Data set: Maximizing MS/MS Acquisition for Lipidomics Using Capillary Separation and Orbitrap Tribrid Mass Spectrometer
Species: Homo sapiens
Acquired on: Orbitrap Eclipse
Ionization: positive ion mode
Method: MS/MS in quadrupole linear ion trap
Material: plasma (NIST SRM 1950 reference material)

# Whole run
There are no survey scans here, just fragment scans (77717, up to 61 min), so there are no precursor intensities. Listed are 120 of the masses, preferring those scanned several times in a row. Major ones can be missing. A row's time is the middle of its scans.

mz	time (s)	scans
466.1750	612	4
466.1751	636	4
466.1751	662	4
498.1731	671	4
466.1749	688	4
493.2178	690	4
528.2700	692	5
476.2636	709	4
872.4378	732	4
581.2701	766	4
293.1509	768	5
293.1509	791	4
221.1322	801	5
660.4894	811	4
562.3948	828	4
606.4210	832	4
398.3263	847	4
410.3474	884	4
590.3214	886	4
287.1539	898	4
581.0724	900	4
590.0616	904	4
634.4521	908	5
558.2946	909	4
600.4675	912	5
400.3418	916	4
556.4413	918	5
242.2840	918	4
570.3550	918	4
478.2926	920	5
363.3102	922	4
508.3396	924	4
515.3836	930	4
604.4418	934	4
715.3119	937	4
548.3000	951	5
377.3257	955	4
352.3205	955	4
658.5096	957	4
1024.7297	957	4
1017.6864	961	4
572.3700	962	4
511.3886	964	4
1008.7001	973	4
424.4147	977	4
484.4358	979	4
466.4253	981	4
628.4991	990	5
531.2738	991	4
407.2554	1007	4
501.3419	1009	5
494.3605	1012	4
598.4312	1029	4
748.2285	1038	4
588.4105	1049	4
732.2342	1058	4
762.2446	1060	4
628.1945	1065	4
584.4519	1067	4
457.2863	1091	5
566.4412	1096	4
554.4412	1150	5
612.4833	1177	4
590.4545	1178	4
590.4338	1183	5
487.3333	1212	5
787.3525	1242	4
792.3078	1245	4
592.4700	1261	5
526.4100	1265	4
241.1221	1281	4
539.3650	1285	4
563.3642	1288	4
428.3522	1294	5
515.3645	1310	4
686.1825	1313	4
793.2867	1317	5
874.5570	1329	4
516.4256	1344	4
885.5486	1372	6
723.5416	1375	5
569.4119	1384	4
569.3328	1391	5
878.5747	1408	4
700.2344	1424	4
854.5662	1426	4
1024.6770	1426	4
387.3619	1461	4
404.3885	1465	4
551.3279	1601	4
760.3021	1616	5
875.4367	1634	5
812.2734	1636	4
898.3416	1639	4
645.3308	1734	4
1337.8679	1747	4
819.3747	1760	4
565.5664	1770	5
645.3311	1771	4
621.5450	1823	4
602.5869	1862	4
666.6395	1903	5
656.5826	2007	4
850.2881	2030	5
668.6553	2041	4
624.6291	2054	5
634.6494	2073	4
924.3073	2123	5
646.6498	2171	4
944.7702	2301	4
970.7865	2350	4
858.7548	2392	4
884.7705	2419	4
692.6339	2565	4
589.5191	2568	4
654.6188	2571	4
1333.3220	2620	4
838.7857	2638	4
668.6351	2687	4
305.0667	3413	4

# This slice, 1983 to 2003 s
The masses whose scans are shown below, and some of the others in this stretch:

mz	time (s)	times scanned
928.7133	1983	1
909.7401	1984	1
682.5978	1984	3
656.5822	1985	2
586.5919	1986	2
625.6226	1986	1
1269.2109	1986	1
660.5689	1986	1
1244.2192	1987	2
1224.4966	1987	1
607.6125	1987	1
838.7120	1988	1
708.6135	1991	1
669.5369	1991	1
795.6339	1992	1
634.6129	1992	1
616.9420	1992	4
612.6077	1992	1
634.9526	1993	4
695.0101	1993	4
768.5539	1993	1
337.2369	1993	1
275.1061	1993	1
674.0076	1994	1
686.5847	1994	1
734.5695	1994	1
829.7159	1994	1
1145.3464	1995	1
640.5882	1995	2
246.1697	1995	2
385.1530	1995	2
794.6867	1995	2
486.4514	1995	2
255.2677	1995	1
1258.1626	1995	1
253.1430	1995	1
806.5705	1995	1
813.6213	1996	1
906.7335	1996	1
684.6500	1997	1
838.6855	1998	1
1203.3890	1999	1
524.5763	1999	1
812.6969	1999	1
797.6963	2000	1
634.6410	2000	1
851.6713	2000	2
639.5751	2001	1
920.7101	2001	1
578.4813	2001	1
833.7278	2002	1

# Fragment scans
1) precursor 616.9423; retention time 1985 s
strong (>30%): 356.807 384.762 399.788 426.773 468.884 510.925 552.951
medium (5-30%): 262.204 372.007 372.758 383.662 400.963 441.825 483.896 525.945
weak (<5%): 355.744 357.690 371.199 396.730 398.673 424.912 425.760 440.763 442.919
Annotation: Reads as inorganic or metal-containing ion. Confidence 0.65.

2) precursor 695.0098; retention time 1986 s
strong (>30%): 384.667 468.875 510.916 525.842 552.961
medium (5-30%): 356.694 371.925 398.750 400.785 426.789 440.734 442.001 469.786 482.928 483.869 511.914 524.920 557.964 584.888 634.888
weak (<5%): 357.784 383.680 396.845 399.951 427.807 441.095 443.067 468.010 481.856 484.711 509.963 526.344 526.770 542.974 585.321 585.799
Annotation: Reads as inorganic or metal-containing ion. Confidence 0.65.

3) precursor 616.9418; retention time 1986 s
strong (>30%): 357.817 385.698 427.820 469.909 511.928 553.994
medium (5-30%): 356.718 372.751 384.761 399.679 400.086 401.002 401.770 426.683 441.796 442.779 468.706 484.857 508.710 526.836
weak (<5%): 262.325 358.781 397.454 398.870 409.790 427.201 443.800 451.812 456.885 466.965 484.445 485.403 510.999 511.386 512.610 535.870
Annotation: Reads as inorganic or metal-containing ion. Confidence 0.65.

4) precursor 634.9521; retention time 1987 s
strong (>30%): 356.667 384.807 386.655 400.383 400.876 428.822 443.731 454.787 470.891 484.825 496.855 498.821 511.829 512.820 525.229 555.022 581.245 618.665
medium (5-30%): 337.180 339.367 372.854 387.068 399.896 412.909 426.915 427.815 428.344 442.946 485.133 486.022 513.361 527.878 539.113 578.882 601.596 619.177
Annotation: Reads as inorganic or metal-containing ion. Confidence 0.65.

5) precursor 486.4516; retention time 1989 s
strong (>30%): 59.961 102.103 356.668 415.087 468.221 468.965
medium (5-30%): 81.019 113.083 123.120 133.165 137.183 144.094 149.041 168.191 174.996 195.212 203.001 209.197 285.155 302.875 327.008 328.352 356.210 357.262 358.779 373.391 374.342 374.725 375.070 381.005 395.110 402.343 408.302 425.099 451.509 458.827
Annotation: Best ion formula, uncertain: C29H60NO4+.

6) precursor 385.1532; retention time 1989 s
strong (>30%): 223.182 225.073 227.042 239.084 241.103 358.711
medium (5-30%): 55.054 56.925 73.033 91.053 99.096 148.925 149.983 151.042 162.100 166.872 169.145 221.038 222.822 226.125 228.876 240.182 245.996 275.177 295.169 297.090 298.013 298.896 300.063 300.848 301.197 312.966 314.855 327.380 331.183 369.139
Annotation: No annotation.

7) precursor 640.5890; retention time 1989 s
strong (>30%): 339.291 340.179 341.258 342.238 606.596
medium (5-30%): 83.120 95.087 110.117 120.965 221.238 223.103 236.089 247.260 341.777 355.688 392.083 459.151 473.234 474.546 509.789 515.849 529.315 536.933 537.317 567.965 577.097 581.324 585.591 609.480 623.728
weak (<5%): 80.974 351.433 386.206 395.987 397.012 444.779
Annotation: Best ion formula, uncertain: C39H78NO5+. This scan alone may not settle the call.

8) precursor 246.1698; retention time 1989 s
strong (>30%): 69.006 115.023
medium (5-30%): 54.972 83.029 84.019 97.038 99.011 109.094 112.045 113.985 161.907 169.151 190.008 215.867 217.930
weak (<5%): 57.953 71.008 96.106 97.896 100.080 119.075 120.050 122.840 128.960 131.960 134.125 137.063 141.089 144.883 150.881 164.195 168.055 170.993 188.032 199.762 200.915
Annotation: Best ion formula, uncertain: C12H24NO4+. This scan alone may not settle the call. Some main peaks are unassigned, so the spectrum may be mixed.

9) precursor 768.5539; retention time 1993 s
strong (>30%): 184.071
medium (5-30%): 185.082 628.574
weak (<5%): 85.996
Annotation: Best ion formula, uncertain: C43H79NO8P+.

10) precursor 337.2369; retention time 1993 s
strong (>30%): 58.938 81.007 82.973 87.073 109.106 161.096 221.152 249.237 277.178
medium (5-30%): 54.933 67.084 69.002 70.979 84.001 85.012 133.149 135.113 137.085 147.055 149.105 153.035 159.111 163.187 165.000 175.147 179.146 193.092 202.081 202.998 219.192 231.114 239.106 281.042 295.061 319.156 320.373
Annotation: Best ion formula, uncertain: C20H33O4+.

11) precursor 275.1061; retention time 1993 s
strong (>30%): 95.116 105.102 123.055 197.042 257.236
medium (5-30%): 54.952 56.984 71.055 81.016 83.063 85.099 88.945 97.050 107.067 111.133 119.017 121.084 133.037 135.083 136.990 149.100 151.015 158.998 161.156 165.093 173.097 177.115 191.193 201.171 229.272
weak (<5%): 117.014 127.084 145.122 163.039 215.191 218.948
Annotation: Not annotated.

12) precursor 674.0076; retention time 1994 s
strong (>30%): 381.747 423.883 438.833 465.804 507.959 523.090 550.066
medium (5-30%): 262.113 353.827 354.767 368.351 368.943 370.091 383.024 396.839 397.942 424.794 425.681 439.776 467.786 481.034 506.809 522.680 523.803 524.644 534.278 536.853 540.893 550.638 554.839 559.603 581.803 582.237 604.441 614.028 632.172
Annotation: Reads as inorganic or metal-containing ion. Confidence 0.65.

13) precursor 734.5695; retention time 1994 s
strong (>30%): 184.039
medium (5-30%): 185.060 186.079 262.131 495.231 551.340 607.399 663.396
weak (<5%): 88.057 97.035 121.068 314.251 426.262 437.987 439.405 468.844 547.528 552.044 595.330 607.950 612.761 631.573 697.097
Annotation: Composition C40H81NO8P+; not identified further. Confidence 0.97. Class: Glycerophospholipids.
Peak assignments:
  m/z 184.039 C11H6NO2+
  m/z 185.060 C12H9O2+

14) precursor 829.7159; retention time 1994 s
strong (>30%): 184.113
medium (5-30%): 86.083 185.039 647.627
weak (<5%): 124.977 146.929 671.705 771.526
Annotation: Best ion formula, uncertain: C48H98N2O6P+.

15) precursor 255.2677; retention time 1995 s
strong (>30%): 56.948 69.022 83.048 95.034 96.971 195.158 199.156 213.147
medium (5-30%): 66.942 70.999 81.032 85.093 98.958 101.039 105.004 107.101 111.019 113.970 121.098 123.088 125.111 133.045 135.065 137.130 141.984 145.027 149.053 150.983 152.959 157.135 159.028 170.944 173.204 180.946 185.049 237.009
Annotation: Unknown.

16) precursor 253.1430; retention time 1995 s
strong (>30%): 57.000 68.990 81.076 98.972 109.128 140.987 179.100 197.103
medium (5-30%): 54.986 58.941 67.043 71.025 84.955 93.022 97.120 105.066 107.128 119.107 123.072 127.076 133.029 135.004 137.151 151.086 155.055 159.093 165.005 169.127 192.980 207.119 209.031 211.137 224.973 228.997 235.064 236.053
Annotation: No confident match or formula.

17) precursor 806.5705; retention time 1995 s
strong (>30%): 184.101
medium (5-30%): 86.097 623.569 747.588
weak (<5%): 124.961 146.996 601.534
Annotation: A weak lead: PC 38:5;O, C46H82NO9P, [M+H-H2O]+. Confidence 0.69.
Peak assignments:
  m/z 86.097 C5H12N+

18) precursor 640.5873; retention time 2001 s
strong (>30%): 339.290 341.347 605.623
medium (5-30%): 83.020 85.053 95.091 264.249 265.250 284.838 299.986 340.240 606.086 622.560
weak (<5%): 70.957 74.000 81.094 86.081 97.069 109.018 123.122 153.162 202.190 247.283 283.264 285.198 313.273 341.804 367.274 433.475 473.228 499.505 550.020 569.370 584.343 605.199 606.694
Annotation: Best ion formula, uncertain: C39H78NO5+.

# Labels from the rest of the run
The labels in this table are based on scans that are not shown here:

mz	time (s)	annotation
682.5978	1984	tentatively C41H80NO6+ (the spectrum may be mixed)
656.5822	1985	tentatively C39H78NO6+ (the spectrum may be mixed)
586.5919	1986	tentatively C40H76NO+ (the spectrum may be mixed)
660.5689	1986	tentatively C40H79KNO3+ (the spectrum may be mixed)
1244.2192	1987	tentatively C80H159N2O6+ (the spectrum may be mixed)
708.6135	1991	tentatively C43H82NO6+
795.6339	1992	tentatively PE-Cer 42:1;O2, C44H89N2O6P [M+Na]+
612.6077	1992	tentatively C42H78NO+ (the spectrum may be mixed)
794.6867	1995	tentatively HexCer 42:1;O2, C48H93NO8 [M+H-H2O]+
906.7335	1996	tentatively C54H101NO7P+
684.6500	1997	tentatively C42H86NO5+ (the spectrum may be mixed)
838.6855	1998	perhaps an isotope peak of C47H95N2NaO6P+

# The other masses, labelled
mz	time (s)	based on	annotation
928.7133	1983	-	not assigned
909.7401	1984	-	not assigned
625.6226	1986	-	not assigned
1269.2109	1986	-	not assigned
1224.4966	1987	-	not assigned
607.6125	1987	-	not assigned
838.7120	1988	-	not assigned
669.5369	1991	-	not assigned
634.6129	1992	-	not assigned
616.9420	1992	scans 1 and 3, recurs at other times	probably an inorganic or metal-containing ion (perhaps background, or a peak's tail)
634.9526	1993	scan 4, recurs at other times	probably an inorganic or metal-containing ion (perhaps background, or a peak's tail)
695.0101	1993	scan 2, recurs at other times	probably an inorganic or metal-containing ion (perhaps background, or a peak's tail)
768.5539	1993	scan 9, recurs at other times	tentatively C43H79NO8P+ (perhaps background, or a peak's tail)
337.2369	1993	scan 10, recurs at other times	tentatively C20H33O4+ (perhaps background, or a peak's tail)
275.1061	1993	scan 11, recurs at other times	not assigned (perhaps background, or a peak's tail)
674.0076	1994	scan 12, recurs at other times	probably an inorganic or metal-containing ion (perhaps background, or a peak's tail)
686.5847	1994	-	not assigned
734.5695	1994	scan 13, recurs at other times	C40H81NO8P+ (perhaps background, or a peak's tail)
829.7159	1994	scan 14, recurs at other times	tentatively C48H98N2O6P+ (perhaps background, or a peak's tail)
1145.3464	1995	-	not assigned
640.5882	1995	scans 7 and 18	tentatively C39H78NO5+
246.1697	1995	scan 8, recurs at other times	tentatively C12H24NO4+ (the spectrum may be mixed) (perhaps background, or a peak's tail)
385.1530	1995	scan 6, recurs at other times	not assigned (perhaps background, or a peak's tail)
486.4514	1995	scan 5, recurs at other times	tentatively C29H60NO4+ (perhaps background, or a peak's tail)
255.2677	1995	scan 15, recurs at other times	not assigned (perhaps background, or a peak's tail)
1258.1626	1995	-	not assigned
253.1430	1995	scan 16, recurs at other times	not assigned (perhaps background, or a peak's tail)
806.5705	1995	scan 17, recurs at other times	tentatively PC 38:5;O, C46H82NO9P [M+H-H2O]+ (perhaps background, or a peak's tail)
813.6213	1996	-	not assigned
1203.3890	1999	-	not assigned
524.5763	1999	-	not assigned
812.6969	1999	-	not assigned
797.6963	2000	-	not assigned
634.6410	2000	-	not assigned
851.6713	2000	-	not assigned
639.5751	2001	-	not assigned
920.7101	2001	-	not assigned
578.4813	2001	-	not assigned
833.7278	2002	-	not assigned